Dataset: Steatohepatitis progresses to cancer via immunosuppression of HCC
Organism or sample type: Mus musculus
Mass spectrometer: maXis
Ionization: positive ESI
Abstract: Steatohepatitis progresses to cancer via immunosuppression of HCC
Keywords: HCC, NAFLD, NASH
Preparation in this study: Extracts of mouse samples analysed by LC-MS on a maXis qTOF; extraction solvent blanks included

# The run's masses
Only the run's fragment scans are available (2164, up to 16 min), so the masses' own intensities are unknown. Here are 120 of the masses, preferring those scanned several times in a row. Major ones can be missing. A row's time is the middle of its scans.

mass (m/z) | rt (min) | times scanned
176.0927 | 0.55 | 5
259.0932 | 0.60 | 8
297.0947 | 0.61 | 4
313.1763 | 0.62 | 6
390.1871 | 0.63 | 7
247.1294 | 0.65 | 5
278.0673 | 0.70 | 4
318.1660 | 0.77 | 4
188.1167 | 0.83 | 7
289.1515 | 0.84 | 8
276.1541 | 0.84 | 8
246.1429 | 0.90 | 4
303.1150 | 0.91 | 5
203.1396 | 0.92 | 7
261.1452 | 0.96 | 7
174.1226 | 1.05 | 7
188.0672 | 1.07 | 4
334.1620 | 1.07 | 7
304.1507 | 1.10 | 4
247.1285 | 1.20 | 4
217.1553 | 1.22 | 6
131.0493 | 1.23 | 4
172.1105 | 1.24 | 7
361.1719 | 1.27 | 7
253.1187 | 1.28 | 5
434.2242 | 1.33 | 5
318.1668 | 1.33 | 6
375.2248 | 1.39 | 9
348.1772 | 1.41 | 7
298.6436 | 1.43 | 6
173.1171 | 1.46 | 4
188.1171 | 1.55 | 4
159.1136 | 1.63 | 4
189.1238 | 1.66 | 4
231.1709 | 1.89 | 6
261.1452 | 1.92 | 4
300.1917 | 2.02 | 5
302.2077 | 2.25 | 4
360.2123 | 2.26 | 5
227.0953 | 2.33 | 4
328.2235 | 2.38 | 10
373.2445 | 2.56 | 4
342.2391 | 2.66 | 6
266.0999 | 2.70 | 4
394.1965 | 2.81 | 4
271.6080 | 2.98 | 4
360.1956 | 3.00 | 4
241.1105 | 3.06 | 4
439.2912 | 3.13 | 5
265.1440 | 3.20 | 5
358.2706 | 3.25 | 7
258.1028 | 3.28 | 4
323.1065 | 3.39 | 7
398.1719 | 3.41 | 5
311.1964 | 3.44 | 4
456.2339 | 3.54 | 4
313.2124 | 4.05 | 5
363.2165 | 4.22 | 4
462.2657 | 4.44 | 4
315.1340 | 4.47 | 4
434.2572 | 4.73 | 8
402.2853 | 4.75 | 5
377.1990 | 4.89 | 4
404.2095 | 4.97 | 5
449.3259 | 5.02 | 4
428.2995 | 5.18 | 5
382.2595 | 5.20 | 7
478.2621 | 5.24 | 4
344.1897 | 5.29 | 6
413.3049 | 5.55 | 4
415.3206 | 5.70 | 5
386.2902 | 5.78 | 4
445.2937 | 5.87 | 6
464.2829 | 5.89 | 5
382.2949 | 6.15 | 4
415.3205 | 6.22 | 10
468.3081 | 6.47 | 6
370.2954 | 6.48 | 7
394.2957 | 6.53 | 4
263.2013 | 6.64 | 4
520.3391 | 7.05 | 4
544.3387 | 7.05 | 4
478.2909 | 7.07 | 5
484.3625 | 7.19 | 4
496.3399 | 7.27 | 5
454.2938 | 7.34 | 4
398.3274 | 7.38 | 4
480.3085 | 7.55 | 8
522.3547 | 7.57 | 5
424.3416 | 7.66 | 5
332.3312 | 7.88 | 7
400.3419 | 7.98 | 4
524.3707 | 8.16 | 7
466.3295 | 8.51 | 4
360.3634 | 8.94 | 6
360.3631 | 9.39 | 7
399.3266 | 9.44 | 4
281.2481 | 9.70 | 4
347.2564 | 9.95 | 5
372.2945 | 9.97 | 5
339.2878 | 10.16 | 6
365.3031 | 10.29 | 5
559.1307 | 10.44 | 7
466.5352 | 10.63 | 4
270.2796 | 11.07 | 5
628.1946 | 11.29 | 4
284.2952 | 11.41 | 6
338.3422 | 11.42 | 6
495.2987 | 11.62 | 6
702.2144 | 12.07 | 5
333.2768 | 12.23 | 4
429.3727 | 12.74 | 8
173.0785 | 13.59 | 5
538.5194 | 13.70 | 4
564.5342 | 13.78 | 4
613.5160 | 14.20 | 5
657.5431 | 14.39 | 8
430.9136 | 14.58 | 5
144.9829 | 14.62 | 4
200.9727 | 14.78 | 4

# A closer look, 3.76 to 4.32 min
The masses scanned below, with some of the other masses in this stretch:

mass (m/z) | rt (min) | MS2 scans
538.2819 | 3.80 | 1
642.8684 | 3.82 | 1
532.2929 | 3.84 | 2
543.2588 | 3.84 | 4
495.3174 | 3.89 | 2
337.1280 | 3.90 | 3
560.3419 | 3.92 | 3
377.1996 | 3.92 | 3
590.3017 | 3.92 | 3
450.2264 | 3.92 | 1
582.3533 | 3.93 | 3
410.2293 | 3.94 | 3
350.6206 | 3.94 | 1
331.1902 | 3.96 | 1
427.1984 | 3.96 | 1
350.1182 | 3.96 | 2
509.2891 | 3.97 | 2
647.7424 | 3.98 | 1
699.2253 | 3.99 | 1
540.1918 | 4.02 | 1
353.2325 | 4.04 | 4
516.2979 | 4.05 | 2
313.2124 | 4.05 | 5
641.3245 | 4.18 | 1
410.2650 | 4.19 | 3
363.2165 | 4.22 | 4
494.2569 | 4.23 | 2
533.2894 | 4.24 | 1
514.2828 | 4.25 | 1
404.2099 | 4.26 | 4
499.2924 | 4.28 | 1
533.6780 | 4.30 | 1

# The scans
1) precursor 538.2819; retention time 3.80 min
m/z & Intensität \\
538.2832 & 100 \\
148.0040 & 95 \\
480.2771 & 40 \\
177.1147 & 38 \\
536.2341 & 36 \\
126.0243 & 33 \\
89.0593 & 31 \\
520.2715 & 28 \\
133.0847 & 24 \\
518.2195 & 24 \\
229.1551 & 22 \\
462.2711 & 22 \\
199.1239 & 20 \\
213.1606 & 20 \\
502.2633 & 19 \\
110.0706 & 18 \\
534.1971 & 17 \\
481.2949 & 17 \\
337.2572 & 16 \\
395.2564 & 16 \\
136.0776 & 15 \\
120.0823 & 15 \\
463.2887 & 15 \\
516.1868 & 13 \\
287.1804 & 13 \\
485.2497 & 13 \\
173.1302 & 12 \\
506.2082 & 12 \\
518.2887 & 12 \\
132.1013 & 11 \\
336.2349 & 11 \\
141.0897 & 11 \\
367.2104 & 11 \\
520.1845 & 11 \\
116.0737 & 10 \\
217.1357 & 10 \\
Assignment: Ion formula probably C26H45NNaO7S+. Likely class: Steroids and steroid derivatives.
Fragment ions: m/z 120.0823 C8H10N+; m/z 132.1013 C6H14NO2+; m/z 229.1551 C14H22NaO+; m/z 462.2711 C26H40NO4S+; m/z 463.2887 C25H44NaO4S+; m/z 520.2715 C26H43NNaO6S+; m/z 538.2832 precursor

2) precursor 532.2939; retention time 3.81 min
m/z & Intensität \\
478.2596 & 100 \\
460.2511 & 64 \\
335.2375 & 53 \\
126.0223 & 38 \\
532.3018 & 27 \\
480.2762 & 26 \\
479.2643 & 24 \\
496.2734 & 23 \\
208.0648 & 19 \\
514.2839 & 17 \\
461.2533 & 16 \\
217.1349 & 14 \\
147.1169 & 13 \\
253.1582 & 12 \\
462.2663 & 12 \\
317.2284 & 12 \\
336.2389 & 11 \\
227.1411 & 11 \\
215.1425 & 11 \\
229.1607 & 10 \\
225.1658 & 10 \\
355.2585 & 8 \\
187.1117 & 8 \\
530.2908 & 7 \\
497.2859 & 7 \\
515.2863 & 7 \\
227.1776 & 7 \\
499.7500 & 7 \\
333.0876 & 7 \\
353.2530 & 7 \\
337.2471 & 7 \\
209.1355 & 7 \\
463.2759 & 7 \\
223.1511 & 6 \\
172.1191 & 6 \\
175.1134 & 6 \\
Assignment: Likely formula C26H45NO8S ([M+H]+, ion C26H46NO8S+). Likely class: Steroids and steroid derivatives.
Fragment ions: m/z 126.0223 C2H8NO3S+; m/z 147.1169 C11H15+; m/z 175.1134 C12H15O+; m/z 187.1117 C13H15O+; m/z 208.0648 C7H14NO4S+; m/z 209.1355 C13H21S+; m/z 215.1425 C15H19O+; m/z 223.1511 C14H23S+; m/z 227.1411 C16H19O+; m/z 227.1776 C17H23+; m/z 253.1582 C18H21O+; m/z 460.2511 C26H38NO4S+; m/z 496.2734 C26H42NO6S+; m/z 514.2839 C26H44NO7S+
Structure candidates for C26H45NO8S [M+H]+, most likely first: CC(CCC(=O)NCCS(=O)(=O)O)C1CCC2C3C(O)CC4C(O)C(O)CCC4(C)C3CC(O)C12C (0.05); CC(CCC(=O)NCCS(=O)(=O)O)C1CCC2C3C(O)C(O)C4CC(O)CCC4(C)C3CC(O)C12C (in silico) (0.04); CC(CCC(=O)NCCS(=O)(=O)O)C1CCC2(O)C3C(O)CC4CC(O)CC(O)C4(C)C3CCC12C (0.04); none of these (0.87)

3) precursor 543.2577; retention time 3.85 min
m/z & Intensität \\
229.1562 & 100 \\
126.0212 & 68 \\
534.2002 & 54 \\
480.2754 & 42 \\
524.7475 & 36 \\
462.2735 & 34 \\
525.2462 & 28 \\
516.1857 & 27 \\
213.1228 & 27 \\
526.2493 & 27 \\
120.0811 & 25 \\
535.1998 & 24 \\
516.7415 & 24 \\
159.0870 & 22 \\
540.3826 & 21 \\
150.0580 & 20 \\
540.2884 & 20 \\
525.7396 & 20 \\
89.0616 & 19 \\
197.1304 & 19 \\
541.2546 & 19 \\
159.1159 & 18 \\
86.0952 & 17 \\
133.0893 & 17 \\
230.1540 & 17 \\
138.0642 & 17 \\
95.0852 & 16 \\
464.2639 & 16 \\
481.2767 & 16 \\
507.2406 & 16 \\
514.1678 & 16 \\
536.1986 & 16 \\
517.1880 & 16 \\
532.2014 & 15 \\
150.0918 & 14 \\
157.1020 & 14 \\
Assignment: Precursor loses H2O to 525.2462, 2 H2O to 507.2406. By mass alone: 157.1020 C12H13+, 89.0616 C4H9O2+, 86.0952 C5H12N+.

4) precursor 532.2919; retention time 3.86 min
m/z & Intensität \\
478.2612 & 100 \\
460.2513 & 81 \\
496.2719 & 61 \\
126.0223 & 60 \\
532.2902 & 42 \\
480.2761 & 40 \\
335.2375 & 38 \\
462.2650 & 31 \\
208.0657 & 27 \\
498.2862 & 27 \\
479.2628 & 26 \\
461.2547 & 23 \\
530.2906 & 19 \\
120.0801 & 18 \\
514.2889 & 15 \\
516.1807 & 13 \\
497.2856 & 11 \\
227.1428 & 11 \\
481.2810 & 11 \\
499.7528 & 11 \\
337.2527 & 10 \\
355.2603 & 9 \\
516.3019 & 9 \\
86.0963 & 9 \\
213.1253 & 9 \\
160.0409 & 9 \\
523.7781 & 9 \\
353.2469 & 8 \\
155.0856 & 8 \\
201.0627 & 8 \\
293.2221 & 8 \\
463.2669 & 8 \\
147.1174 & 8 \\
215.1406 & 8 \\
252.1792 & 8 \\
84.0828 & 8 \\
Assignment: Likely formula C26H45NO8S ([M+H]+, ion C26H46NO8S+). Likely class: Steroids and steroid derivatives.
Fragment ions: m/z 86.0963 C5H12N+; m/z 120.0801 C8H10N+; m/z 126.0223 C2H8NO3S+; m/z 147.1174 C11H15+; m/z 155.0856 C12H11+; m/z 160.0409 C9H6NO2+; m/z 201.0627 C5H13O8+; m/z 208.0657 C7H14NO4S+; m/z 227.1428 C16H19O+; m/z 337.2527 C24H33O+; m/z 353.2469 C24H33O2+; m/z 355.2603 C24H35O2+; m/z 460.2513 C26H38NO4S+; m/z 478.2612 C26H40NO5S+; m/z 496.2719 C26H42NO6S+; m/z 514.2889 C26H44NO7S+; m/z 532.2902 precursor

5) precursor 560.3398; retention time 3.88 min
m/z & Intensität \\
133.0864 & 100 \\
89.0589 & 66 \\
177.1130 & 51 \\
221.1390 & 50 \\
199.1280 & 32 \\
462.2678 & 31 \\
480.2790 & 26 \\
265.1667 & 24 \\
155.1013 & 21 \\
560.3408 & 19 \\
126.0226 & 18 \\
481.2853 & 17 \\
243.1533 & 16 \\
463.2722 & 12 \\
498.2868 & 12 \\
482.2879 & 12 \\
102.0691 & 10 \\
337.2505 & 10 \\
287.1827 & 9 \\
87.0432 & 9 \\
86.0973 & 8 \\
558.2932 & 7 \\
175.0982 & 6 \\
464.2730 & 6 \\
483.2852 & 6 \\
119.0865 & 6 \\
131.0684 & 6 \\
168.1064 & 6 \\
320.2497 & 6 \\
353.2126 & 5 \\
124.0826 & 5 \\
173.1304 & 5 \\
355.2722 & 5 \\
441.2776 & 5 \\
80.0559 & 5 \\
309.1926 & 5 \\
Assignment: By mass alone: 119.0865 C9H11+, 89.0589 C4H9O2+, 87.0432 C4H7O2+, 86.0973 C5H12N+.

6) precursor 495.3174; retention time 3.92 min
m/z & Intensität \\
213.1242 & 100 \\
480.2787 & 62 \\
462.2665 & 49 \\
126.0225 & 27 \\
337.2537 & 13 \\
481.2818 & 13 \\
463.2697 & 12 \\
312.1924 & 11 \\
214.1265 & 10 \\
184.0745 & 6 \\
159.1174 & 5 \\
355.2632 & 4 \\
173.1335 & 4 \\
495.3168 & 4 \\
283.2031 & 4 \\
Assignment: Ion formula probably C25H43N4O6+.
Fragment ions: m/z 159.1174 C12H15+; m/z 173.1335 C13H17+; m/z 213.1242 C10H17N2O3+; m/z 312.1924 C15H26N3O4+; m/z 495.3168 precursor

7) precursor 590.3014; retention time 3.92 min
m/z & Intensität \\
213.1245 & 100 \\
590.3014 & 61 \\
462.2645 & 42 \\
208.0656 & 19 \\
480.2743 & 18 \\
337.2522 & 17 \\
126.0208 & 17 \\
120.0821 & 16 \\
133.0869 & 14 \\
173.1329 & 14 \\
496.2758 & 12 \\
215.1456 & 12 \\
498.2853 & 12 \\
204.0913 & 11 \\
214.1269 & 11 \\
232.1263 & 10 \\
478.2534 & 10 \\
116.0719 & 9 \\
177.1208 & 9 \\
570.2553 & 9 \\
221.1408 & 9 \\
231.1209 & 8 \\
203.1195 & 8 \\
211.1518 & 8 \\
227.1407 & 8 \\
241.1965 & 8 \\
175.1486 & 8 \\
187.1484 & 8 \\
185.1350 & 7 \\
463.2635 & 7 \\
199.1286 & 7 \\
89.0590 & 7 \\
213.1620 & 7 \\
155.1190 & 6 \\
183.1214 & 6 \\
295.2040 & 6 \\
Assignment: Likely formula C29H43N5O6S ([M+H]+, ion C29H44N5O6S+). Likely class: Polypeptides. This scan alone may not settle the call.
Fragment ions: m/z 116.0719 C5H10NO2+; m/z 120.0821 C8H10N+; m/z 126.0208 C2H8NO3S+; m/z 155.1190 C8H15N2O+; m/z 173.1329 C13H17+; m/z 175.1486 C13H19+; m/z 183.1214 C11H19S+; m/z 185.1350 C11H21S+; m/z 187.1484 C14H19+; m/z 199.1286 C10H19N2S+; m/z 204.0913 C6H14N5OS+; m/z 211.1518 C13H23S+; m/z 213.1245 C10H17N2O3+; m/z 227.1407 C11H19N2O3+; m/z 590.3014 precursor

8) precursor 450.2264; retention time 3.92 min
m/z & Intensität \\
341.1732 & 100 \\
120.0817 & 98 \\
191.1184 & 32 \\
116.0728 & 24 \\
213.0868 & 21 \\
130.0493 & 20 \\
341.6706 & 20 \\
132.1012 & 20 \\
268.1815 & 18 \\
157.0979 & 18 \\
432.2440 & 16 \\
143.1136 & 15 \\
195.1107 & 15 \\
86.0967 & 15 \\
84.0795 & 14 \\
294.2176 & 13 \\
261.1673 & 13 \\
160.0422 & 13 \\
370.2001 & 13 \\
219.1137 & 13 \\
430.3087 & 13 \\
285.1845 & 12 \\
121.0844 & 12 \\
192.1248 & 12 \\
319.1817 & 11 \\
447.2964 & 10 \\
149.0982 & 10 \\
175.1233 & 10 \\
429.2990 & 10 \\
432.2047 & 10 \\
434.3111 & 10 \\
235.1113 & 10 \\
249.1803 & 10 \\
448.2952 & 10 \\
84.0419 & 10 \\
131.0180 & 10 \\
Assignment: By mass alone: 120.0817 C8H10N+, 86.0967 C5H12N+, 84.0795 C5H10N+.

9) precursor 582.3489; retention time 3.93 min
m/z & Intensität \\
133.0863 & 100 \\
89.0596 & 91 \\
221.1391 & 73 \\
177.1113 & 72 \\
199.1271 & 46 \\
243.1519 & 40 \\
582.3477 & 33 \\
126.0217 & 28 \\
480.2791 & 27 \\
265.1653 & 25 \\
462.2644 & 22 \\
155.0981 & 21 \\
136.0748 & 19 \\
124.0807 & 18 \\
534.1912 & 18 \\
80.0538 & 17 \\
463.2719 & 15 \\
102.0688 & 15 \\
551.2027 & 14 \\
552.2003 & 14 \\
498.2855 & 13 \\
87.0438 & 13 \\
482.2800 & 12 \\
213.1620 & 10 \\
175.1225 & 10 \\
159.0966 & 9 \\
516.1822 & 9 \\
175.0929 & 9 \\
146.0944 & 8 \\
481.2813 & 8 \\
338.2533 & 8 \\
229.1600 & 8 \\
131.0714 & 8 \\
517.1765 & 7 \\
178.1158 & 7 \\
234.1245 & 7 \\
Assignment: By mass alone: 89.0596 C4H9O2+, 87.0438 C4H7O2+.

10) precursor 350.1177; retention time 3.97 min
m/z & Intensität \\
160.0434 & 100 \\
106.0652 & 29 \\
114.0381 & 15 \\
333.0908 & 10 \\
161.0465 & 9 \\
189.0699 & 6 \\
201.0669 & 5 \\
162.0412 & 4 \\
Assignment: [M+H]+ of C16H19N3O4S; probably Ampicillin, CC1(C)SC2C(NC(=O)C(N)c3ccccc3)C(=O)N2C1C(=O)O or a near isomer.
Fragment ions: m/z 106.0652 C7H8N+; m/z 114.0381 C5H8NS+; m/z 160.0434 C6H10NO2S+; m/z 201.0669 C11H9N2O2+; m/z 333.0908 C16H17N2O4S+

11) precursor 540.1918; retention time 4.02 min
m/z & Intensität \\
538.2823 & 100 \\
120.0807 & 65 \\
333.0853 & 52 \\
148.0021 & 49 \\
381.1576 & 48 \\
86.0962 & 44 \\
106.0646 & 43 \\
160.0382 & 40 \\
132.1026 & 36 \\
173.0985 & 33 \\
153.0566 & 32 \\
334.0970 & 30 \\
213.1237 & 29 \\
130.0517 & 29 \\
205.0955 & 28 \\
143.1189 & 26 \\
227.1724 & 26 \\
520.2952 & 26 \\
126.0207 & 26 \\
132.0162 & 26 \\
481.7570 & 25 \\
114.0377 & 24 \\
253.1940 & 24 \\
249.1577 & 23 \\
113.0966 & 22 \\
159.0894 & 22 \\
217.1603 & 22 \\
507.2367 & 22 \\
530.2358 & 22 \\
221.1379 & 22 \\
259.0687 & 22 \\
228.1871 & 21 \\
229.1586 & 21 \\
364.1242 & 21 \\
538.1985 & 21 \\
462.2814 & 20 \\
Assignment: By mass alone: 86.0962 C5H12N+.

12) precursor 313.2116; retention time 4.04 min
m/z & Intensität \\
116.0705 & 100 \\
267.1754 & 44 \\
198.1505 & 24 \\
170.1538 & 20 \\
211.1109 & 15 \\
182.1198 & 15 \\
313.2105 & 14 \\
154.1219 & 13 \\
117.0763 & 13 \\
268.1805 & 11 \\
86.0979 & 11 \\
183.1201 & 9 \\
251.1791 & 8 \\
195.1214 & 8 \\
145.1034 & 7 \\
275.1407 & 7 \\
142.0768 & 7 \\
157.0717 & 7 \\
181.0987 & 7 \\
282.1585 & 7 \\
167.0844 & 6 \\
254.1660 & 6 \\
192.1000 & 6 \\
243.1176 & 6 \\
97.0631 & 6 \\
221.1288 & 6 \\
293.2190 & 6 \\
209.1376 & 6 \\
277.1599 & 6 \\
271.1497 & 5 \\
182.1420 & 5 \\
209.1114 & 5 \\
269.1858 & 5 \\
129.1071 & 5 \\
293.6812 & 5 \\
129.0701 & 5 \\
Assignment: Likely formula C16H28N2O4 ([M+H]+, ion C16H29N2O4+).
Fragment ions: m/z 86.0979 C5H12N+; m/z 116.0705 C5H10NO2+; m/z 129.0701 C10H9+; m/z 154.1219 C9H16NO+; m/z 167.0844 C13H11+; m/z 170.1538 C10H20NO+; m/z 181.0987 C9H13N2O2+; m/z 182.1198 C10H16NO2+; m/z 198.1505 C11H20NO2+; m/z 313.2105 precursor

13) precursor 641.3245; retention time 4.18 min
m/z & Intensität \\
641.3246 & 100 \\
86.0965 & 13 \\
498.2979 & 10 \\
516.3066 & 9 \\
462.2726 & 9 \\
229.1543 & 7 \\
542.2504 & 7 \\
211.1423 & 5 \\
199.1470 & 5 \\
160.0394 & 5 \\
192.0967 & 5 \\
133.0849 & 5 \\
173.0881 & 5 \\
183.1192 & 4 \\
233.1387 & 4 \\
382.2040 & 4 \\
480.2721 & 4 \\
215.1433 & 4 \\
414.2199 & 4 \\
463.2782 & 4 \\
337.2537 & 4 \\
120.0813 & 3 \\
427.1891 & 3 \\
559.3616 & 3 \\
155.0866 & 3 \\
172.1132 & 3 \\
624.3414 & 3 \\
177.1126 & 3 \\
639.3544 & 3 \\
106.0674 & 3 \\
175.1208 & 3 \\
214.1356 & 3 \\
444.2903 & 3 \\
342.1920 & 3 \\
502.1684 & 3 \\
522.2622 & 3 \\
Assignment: By mass alone: 120.0813 C8H10N+, 86.0965 C5H12N+.

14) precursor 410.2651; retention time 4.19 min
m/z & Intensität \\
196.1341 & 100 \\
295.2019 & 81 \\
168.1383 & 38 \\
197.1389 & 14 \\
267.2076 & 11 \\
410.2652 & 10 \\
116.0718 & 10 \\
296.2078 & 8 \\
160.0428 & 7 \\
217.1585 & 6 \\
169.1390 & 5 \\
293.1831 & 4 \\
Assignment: Likely formula C21H35N3O5 ([M+H]+, ion C21H36N3O5+).
Fragment ions: m/z 116.0718 C5H10NO2+; m/z 168.1383 C10H18NO+; m/z 196.1341 C11H18NO2+; m/z 217.1585 C15H21O+; m/z 267.2076 C15H27N2O2+; m/z 295.2019 C16H27N2O3+; m/z 410.2652 precursor

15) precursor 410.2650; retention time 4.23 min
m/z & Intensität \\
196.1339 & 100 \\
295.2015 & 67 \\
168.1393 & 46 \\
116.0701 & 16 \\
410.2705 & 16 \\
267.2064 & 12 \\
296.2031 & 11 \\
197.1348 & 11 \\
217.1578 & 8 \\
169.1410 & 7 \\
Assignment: Likely formula C21H35N3O5 ([M+H]+, ion C21H36N3O5+).
Fragment ions: m/z 116.0701 C5H10NO2+; m/z 168.1393 C10H18NO+; m/z 196.1339 C11H18NO2+; m/z 217.1578 C15H21O+; m/z 267.2064 C15H27N2O2+; m/z 295.2015 C16H27N2O3+; m/z 410.2705 precursor

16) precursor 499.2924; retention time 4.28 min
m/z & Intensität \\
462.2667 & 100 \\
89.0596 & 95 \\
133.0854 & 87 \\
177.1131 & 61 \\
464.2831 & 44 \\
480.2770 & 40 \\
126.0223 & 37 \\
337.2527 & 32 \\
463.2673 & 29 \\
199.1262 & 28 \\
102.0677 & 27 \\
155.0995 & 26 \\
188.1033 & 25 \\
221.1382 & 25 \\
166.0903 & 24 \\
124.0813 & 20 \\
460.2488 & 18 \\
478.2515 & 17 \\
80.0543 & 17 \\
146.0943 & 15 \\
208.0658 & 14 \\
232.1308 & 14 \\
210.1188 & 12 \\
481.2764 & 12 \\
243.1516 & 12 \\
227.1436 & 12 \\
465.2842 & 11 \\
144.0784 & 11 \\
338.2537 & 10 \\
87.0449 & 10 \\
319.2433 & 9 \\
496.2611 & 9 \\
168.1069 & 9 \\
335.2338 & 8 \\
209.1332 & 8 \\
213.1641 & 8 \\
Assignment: [M+H-H2O]+ of C26H45NO7S; probably Taurocholic acid, CC(CCC(=O)NCCS(=O)(=O)O)C1CCC2C3C(O)CC4CC(O)CCC4(C)C3CC(O)C12C or a near isomer. The selected precursor is its M+1 isotope peak.

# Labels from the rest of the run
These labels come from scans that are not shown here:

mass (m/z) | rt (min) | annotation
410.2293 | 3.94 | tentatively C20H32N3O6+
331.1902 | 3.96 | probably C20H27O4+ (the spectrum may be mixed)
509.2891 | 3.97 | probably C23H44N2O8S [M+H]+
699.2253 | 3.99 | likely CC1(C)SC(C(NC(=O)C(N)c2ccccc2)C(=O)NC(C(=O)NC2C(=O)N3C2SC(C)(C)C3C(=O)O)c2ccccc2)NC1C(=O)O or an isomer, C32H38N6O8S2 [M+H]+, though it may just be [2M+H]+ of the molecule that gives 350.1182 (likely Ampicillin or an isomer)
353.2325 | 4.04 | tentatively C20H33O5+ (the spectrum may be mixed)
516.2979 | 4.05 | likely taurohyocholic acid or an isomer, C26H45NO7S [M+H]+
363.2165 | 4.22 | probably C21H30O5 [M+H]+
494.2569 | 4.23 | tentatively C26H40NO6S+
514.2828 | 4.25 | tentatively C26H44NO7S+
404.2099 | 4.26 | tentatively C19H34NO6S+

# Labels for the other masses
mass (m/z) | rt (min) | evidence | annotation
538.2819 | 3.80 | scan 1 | tentatively C26H45NNaO7S+
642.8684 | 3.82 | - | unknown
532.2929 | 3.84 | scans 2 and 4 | probably C26H45NO8S [M+H]+
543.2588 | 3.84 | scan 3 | unknown
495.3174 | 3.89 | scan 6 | tentatively C25H43N4O6+
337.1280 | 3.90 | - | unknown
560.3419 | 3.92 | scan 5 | unknown
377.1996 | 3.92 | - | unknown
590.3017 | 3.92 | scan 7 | probably C29H43N5O6S [M+H]+
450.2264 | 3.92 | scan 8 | unknown
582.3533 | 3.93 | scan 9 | unknown
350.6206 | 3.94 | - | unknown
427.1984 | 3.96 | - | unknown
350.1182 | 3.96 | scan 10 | likely Ampicillin or an isomer, C16H19N3O4S [M+H]+
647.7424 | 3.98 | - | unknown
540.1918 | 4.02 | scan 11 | unknown
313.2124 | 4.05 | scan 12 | probably C16H28N2O4 [M+H]+
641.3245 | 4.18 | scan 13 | unknown
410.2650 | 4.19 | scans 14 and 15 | probably C21H35N3O5 [M+H]+
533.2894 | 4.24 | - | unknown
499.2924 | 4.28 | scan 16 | perhaps an isotope peak of C26H44NO6S+
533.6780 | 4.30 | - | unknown